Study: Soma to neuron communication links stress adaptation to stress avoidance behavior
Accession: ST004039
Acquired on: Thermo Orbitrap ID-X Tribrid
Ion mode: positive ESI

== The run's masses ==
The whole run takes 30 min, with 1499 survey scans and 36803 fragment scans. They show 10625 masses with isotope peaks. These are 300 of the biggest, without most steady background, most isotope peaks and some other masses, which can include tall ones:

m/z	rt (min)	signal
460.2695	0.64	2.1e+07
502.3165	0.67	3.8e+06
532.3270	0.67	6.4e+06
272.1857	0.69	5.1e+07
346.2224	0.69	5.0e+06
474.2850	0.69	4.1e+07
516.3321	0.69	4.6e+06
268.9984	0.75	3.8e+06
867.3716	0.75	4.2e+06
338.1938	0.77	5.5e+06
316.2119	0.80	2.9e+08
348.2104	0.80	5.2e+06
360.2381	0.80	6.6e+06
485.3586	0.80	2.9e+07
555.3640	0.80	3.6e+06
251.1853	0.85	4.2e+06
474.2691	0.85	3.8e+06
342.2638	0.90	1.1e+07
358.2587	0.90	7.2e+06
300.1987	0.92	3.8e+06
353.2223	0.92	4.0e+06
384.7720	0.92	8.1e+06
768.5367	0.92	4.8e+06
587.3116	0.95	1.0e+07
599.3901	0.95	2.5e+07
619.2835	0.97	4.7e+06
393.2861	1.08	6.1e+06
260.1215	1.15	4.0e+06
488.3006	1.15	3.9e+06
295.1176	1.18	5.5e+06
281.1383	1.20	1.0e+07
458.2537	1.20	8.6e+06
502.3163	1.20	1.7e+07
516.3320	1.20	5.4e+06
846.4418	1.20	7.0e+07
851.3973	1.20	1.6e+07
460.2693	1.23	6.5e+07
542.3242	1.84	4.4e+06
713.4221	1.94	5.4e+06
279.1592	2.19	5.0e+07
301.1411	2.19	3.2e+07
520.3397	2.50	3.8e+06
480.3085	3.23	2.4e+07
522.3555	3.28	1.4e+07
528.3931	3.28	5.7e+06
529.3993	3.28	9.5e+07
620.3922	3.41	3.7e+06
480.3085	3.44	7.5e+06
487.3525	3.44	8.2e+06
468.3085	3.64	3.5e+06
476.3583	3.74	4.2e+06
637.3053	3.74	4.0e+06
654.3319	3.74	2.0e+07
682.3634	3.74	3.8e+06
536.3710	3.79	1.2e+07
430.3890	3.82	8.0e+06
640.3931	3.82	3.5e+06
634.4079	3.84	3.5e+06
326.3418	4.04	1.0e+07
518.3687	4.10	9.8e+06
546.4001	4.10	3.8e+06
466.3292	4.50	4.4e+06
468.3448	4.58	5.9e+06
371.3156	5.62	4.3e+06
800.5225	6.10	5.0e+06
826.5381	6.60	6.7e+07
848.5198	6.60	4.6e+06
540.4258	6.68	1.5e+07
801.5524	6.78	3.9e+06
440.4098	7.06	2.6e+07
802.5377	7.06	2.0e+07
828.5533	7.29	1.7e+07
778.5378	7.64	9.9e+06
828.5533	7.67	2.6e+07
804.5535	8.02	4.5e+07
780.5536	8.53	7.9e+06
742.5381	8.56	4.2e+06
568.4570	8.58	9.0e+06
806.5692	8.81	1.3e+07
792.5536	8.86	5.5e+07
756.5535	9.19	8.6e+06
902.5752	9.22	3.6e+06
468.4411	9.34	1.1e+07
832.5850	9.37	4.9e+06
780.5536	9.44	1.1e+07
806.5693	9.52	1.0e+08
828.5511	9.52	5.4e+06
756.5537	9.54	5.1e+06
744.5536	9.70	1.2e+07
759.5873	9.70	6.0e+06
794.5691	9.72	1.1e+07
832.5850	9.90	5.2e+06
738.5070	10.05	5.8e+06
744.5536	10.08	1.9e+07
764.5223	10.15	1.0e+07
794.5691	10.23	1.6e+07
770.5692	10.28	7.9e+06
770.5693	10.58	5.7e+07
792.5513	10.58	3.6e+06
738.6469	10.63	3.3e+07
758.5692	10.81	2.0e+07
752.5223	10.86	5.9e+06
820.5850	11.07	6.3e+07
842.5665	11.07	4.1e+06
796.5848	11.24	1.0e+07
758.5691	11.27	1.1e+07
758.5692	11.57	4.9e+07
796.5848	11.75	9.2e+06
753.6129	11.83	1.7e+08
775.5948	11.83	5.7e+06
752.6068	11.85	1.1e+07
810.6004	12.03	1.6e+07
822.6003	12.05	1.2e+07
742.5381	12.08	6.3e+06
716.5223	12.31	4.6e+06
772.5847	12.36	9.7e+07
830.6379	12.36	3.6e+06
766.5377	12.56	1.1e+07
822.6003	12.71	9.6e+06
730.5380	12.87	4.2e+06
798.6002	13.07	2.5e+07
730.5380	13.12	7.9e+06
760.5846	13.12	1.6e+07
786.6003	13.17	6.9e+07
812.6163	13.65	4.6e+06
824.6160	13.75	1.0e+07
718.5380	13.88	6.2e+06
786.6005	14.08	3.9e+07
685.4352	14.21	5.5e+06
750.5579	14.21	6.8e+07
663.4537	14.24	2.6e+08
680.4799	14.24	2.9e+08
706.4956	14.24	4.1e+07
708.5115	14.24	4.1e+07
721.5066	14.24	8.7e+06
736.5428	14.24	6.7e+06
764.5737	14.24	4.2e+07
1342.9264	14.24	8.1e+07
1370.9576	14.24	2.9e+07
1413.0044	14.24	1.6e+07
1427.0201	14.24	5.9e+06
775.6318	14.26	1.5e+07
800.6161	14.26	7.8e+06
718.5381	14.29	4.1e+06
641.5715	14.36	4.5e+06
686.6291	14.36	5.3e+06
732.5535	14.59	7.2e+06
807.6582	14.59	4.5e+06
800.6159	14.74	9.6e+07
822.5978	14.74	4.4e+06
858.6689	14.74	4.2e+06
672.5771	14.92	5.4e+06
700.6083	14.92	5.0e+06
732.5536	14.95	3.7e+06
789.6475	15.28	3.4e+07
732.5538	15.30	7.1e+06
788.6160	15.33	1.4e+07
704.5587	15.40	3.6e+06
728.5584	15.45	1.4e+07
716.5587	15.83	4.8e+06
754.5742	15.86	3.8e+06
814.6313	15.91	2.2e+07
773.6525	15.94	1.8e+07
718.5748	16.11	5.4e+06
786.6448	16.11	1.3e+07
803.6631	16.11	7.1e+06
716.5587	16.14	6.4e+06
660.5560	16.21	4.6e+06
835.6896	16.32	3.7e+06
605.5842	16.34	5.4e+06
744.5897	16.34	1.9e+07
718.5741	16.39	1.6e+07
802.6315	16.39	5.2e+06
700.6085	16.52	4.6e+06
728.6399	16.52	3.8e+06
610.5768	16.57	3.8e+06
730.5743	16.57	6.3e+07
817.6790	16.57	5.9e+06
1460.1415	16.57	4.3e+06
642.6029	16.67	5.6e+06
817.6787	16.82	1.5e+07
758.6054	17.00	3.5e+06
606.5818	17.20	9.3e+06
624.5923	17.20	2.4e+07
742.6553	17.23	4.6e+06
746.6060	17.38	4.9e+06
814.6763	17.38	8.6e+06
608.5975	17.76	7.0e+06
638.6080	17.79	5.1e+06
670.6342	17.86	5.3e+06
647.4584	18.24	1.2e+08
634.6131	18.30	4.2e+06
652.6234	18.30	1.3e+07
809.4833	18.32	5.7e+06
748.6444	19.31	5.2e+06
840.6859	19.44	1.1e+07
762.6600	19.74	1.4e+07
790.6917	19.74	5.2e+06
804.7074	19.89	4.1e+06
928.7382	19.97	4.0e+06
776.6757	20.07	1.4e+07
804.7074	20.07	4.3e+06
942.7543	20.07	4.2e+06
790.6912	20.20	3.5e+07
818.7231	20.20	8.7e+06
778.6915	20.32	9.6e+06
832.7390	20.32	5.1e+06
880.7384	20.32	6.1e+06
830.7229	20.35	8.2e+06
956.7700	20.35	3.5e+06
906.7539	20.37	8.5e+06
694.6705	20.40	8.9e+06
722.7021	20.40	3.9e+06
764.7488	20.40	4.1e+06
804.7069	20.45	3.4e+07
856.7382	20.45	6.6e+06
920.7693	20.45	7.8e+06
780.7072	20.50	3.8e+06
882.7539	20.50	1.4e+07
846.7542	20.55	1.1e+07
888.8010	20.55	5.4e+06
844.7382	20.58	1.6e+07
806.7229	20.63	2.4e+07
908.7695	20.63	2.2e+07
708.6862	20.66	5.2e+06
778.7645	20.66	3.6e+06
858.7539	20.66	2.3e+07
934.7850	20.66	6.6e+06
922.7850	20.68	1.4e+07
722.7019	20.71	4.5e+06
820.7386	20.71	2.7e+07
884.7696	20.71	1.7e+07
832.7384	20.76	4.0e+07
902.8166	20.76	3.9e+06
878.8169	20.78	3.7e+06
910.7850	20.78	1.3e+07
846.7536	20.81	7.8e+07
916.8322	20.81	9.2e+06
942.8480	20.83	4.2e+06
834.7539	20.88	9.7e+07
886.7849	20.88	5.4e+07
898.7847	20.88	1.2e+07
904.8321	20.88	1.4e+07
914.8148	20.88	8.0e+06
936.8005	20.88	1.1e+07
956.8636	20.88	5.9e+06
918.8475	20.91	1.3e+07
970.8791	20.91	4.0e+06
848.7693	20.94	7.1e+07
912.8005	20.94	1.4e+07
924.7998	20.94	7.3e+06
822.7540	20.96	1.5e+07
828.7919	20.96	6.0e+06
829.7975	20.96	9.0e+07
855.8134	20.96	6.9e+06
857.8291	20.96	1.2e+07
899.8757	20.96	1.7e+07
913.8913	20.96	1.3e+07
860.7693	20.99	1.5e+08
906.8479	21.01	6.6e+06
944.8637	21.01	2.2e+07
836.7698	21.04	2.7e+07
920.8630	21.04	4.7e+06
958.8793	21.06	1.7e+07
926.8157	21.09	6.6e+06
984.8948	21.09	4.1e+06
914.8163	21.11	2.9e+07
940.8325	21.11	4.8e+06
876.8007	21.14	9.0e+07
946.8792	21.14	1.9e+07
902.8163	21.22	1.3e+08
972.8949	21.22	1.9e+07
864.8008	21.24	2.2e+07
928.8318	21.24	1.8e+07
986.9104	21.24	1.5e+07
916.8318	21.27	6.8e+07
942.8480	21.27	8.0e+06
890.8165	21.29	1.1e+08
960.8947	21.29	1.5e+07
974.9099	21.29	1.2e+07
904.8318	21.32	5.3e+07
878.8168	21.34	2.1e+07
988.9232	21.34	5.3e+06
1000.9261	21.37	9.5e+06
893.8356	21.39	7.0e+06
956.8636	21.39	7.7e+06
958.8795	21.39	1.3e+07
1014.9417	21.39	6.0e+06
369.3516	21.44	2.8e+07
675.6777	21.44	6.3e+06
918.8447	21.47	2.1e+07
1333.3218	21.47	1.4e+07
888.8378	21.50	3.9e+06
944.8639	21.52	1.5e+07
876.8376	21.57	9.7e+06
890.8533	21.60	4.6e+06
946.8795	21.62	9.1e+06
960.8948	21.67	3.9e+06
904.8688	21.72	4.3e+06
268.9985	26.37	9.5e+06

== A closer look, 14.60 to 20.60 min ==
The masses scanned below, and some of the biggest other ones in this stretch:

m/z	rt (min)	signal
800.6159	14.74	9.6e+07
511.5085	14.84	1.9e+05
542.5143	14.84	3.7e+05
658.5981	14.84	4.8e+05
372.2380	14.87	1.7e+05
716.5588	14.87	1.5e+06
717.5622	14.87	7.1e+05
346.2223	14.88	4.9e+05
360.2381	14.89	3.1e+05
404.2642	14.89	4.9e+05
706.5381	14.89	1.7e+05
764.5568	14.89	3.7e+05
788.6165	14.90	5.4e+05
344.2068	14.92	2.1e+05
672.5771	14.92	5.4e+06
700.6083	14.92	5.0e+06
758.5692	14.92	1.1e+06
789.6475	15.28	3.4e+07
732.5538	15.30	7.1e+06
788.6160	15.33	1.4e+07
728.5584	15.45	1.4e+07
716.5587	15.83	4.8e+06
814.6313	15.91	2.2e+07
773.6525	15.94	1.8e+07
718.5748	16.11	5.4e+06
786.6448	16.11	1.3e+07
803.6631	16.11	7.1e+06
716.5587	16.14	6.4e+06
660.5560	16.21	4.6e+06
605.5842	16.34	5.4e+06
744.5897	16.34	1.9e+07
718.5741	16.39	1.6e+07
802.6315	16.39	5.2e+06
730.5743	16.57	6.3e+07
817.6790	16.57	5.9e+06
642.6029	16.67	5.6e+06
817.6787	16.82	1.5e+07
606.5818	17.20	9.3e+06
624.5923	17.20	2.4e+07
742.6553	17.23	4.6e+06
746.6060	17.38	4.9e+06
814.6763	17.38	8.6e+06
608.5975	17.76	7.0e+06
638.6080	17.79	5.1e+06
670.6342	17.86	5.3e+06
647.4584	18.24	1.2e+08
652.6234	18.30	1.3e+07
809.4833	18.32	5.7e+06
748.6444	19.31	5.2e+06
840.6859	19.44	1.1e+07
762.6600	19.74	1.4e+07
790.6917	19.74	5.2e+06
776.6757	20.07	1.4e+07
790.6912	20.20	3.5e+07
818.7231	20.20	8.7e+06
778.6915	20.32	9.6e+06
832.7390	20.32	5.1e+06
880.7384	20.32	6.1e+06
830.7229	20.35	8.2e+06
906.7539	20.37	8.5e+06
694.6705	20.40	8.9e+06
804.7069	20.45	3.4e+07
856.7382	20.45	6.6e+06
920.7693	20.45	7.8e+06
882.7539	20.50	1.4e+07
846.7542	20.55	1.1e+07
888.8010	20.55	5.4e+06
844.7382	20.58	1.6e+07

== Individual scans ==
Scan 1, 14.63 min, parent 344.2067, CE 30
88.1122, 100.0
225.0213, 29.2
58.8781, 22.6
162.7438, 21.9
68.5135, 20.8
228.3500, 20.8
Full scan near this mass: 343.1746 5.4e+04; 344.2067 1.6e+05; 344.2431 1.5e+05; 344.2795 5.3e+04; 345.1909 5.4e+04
Tentative composition C17H30NO6+. Another ion of the same compound would help confirm this. Some main peaks are unassigned, so the spectrum may be mixed. The spectrum may be mixed.

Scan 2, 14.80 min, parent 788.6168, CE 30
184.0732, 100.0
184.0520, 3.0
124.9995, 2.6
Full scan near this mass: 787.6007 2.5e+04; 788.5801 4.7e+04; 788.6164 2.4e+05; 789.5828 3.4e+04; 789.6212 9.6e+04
PC 36:1, C44H86NO8P, [M+H]+; phosphatidylcholine by its class-specific fragments.
Assigned peaks: 184.0732 C5H15NO4P+

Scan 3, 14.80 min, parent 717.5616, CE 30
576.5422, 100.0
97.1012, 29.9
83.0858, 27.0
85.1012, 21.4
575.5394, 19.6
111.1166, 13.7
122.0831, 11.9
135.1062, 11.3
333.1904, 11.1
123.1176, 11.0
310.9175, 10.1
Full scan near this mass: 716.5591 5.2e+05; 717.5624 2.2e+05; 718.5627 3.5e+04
The ion is C40H79NO7P+. What was isolated is the M+1 isotope of that ion.

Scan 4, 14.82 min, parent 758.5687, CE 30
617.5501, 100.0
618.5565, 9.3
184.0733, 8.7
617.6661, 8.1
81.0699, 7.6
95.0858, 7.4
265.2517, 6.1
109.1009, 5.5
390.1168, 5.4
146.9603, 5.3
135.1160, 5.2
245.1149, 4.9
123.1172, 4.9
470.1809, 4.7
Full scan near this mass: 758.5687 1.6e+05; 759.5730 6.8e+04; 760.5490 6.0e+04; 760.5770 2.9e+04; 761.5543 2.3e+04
The ion is C42H81NO8P+. Class: Glycerophospholipids.
Assigned peaks: 618.5565 C36H77NO4P+; 617.5501 C40H73O4+; 265.2517 C18H33O+; 245.1149 C8H22O6P+; 184.0733 C5H15NO4P+; 135.1160 C10H15+; 123.1172 C9H15+; 109.1009 C8H13+; 95.0858 C7H11+; 81.0699 C6H9+

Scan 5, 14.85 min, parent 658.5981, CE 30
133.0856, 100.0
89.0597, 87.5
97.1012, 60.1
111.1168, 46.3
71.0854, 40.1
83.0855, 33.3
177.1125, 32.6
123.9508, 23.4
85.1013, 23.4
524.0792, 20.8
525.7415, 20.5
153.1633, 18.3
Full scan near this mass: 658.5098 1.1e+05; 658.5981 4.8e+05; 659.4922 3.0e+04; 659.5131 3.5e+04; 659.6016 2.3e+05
Small ions: 153.1633 C11H21+, 133.0856 C6H13O3+, 111.1168 C8H15+, 97.1012 C7H13+, 89.0597 C4H9O2+, 85.1013 C6H13+, 83.0855 C6H11+, 71.0854 C5H11+.

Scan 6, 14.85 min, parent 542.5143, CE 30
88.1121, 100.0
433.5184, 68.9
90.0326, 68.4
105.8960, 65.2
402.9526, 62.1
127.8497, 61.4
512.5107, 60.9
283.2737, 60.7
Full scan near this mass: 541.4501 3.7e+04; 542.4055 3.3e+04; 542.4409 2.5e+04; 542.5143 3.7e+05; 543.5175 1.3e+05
Tentative composition C33H68NO4+.

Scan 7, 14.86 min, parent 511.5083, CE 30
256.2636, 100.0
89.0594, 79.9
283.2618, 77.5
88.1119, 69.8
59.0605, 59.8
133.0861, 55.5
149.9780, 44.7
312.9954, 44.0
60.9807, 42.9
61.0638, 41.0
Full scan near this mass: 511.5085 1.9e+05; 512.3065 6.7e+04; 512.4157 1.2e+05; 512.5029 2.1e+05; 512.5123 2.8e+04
Tentative composition C33H67O3+. A better scan would help confirm this. Some main peaks are unassigned, so the spectrum may be mixed.

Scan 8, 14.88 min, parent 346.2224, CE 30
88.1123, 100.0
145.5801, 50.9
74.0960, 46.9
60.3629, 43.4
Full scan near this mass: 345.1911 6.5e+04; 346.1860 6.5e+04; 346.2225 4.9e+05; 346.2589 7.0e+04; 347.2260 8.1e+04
Tentative composition C17H32NO6+. A better scan would help confirm this.
Assigned peaks: 88.1123 C5H14N+; 74.0960 C4H12N+

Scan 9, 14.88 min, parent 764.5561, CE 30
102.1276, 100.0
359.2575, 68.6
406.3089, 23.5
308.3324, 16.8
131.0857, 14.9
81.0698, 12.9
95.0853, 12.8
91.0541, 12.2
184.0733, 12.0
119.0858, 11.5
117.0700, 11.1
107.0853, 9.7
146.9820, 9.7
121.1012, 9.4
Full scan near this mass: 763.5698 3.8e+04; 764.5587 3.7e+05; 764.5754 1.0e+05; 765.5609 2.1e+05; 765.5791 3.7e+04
Tentative composition C44H79NO7P+.
Assigned peaks: 406.3089 C28H40NO+; 359.2575 C23H35O3+; 184.0733 C5H15NO4P+; 131.0857 C10H11+; 121.1012 C9H13+; 119.0858 C9H11+; 117.0700 C9H9+; 107.0853 C8H11+; 102.1276 C6H16N+; 95.0853 C7H11+; 91.0541 C7H7+; 81.0698 C6H9+

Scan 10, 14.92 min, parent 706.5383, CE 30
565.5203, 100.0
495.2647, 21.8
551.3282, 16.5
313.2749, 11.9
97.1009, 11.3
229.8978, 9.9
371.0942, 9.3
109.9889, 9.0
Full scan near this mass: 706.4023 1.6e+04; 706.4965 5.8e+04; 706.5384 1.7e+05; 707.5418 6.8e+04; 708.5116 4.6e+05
Level 3: PE 33:0 | C38H76NO8P | [M+H]+.
Assigned peaks: 313.2749 C22H35N+•; 97.1009 C7H13+

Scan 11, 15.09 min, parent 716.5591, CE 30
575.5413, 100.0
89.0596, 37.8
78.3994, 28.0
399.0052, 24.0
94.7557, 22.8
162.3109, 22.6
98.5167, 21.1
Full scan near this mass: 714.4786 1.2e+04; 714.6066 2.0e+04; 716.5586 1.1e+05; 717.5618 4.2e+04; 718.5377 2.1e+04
The ion is C40H79NO7P+.

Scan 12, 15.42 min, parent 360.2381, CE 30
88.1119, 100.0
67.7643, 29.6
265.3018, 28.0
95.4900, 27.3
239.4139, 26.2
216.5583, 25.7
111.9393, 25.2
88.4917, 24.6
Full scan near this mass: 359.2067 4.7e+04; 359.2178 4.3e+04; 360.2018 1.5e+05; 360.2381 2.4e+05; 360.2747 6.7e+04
The ion is C18H34NO6+. A better scan would help confirm this. Some main peaks are unassigned, so the spectrum may be mixed. The spectrum may be mixed.

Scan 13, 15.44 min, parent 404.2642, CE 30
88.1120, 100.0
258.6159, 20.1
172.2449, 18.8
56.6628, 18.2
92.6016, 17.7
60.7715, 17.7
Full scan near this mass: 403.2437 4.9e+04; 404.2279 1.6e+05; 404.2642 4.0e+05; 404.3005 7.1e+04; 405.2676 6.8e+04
Tentative composition C20H38NO7+. Another ion of the same compound would help confirm this.
Assigned peaks: 88.1120 C5H14N+

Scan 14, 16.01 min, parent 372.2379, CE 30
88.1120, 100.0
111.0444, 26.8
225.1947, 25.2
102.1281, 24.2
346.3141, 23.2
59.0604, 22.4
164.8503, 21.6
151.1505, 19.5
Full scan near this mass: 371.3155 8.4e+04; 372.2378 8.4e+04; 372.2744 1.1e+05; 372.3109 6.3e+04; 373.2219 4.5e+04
Small ions: 88.1120 C5H14N+, 59.0604 C2H7N2+. The spectrum may be mixed.

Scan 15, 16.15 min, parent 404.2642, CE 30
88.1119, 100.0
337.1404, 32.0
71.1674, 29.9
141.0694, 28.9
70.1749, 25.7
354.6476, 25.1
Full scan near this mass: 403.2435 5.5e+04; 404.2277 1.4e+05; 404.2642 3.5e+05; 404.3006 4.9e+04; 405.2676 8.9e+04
Tentative composition C20H38NO7+. Another ion of the same compound would help confirm this.
Assigned peaks: 141.0694 C11H9+; 88.1119 C5H14N+

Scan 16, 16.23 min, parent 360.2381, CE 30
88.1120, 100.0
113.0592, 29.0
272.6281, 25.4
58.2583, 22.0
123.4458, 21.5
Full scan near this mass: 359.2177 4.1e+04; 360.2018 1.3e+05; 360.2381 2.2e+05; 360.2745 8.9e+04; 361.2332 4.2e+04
Tentative composition C18H34NO6+. A better scan would help confirm this. The spectrum may be mixed.
Assigned peaks: 113.0592 C6H9O2+; 88.1120 C5H14N+

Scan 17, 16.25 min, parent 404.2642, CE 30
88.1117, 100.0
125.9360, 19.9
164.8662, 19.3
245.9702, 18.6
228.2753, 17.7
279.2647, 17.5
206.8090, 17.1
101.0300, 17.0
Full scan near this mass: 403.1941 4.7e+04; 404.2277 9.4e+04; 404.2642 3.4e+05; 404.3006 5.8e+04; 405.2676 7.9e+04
Small ions: 88.1117 C5H14N+. Formula candidates: C20H38NO7+ 0.17.

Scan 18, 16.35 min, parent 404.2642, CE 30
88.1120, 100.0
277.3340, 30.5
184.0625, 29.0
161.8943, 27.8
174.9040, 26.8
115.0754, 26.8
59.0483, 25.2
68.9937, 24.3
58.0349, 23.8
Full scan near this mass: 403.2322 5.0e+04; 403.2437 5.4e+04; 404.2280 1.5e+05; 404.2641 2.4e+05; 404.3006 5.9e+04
Small ions: 115.0754 C6H11O2+, 88.1120 C5H14N+.

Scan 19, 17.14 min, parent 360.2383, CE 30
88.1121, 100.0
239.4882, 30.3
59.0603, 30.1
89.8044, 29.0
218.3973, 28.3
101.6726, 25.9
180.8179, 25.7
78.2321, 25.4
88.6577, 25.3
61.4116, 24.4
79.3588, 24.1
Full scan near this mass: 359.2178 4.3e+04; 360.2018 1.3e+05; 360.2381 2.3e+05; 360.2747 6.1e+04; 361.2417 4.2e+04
Tentative composition C18H34NO6+. Another ion of the same compound would help confirm this. Some main peaks are unassigned, so the spectrum may be mixed.

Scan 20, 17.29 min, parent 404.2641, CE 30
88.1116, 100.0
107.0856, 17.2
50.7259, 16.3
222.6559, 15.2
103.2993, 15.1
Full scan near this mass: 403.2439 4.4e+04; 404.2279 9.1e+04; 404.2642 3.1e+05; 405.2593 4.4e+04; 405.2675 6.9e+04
Tentative composition C20H38NO7+. Another ion of the same compound would help confirm this.
Assigned peaks: 107.0856 C8H11+; 88.1116 C5H14N+

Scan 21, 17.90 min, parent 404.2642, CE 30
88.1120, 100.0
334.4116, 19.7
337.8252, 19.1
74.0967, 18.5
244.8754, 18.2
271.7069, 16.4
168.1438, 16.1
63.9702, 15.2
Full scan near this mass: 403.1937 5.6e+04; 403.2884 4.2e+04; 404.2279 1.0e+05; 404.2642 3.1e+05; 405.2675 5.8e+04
Tentative composition C20H38NO7+. Another ion of the same compound would help confirm this.
Assigned peaks: 88.1120 C5H14N+; 74.0967 C4H12N+

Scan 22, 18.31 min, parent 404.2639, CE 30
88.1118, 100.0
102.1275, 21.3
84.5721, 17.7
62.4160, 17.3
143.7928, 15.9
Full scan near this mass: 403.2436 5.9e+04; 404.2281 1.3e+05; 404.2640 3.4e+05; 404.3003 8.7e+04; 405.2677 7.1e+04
Tentative composition C20H38NO7+. A better scan would help confirm this.
Assigned peaks: 102.1275 C6H16N+; 88.1118 C5H14N+

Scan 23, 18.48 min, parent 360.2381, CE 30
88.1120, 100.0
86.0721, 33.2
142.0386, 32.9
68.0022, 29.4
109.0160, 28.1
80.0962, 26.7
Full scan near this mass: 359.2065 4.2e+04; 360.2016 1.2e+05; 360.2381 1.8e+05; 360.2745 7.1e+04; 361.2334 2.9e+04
Tentative composition C18H34NO6+. Another ion of the same compound would help confirm this. The spectrum may be mixed.
Assigned peaks: 109.0160 C5H3NO2+•; 88.1120 C5H14N+

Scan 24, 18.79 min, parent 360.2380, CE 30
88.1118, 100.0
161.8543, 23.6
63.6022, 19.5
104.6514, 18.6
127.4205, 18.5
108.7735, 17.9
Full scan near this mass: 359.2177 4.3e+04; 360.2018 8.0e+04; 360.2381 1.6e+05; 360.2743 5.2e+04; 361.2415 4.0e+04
Tentative composition C18H34NO6+. A better scan would help confirm this. The spectrum may be mixed.
Assigned peaks: 88.1118 C5H14N+

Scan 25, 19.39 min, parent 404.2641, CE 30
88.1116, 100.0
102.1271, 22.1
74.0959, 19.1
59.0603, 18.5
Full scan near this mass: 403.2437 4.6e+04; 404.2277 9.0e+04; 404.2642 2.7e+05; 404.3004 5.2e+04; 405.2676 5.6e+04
Tentative composition C20H38NO7+. A better scan would help confirm this.
Assigned peaks: 102.1271 C6H16N+; 88.1116 C5H14N+; 74.0959 C4H12N+

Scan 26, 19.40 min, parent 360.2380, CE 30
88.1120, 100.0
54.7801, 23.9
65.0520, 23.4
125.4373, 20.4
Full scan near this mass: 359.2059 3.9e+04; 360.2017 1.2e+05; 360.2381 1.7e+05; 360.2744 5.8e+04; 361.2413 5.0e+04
Tentative composition C18H34NO6+. A better scan would help confirm this. The spectrum may be mixed.
Assigned peaks: 88.1120 C5H14N+

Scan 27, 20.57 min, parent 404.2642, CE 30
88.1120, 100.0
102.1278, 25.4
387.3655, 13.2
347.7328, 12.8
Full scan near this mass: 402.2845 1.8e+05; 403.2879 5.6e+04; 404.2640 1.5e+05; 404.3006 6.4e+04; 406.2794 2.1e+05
Tentative composition C20H38NO7+. A better scan would help confirm this.
Assigned peaks: 102.1278 C6H16N+; 88.1120 C5H14N+

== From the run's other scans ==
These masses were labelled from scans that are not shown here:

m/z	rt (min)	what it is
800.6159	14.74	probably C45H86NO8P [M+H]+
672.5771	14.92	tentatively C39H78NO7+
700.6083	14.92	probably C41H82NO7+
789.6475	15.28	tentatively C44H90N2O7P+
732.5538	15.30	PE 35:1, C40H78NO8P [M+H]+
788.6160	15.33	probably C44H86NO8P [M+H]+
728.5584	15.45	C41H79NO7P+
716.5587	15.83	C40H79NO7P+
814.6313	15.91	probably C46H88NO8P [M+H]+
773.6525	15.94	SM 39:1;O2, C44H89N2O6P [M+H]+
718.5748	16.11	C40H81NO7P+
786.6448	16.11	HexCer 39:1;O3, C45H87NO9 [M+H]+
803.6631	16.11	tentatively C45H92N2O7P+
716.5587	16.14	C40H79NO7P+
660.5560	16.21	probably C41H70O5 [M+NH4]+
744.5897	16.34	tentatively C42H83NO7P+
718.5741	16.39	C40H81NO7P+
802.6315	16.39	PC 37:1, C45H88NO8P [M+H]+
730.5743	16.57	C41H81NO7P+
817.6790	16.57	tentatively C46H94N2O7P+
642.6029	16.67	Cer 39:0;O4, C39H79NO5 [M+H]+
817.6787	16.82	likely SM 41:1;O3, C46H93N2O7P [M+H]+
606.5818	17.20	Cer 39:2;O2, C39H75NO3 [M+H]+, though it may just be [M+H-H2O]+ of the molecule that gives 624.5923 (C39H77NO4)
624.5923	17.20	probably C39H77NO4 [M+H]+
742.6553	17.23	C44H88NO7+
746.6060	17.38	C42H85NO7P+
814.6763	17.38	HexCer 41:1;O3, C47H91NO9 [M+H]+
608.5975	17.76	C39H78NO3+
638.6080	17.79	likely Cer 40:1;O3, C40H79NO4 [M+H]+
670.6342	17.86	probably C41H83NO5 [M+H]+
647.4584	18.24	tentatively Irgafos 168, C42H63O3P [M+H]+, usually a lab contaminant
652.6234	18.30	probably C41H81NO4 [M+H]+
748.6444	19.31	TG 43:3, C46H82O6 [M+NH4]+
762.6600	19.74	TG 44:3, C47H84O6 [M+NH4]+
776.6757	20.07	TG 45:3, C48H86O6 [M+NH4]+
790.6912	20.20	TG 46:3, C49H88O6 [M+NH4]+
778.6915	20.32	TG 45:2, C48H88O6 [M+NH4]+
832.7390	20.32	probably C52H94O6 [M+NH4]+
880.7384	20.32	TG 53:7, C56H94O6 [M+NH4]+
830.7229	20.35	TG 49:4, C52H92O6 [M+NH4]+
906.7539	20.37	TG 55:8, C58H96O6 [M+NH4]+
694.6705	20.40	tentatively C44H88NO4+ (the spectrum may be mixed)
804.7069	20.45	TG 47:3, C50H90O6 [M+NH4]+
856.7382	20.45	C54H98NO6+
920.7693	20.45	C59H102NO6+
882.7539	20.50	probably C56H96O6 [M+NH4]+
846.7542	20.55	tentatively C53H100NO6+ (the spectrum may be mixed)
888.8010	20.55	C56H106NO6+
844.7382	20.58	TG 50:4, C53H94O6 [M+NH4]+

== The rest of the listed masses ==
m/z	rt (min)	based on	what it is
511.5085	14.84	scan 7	tentatively C33H67O3+ (the spectrum may be mixed)
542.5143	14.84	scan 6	tentatively C33H68NO4+
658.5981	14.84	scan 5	unassigned
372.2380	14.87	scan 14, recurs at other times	unassigned (perhaps background, or a peak's tail)
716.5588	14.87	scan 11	probably C40H79NO7P+
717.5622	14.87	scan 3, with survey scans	probably an isotope peak of 716.5588
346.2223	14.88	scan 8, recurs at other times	tentatively C17H32NO6+ (perhaps background, or a peak's tail)
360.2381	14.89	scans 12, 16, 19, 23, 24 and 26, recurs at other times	probably C18H34NO6+ (the spectrum may be mixed) (perhaps background, or a peak's tail)
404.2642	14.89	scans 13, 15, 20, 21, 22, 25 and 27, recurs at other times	tentatively C20H38NO7+ (perhaps background, or a peak's tail)
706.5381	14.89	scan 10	PE 33:0, C38H76NO8P [M+H]+
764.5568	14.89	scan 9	tentatively C44H79NO7P+
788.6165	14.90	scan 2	PC 36:1, C44H86NO8P [M+H]+
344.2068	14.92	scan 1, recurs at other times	tentatively C17H30NO6+ (the spectrum may be mixed) (perhaps background, or a peak's tail)
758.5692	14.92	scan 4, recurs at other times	C42H81NO8P+ (perhaps background, or a peak's tail)
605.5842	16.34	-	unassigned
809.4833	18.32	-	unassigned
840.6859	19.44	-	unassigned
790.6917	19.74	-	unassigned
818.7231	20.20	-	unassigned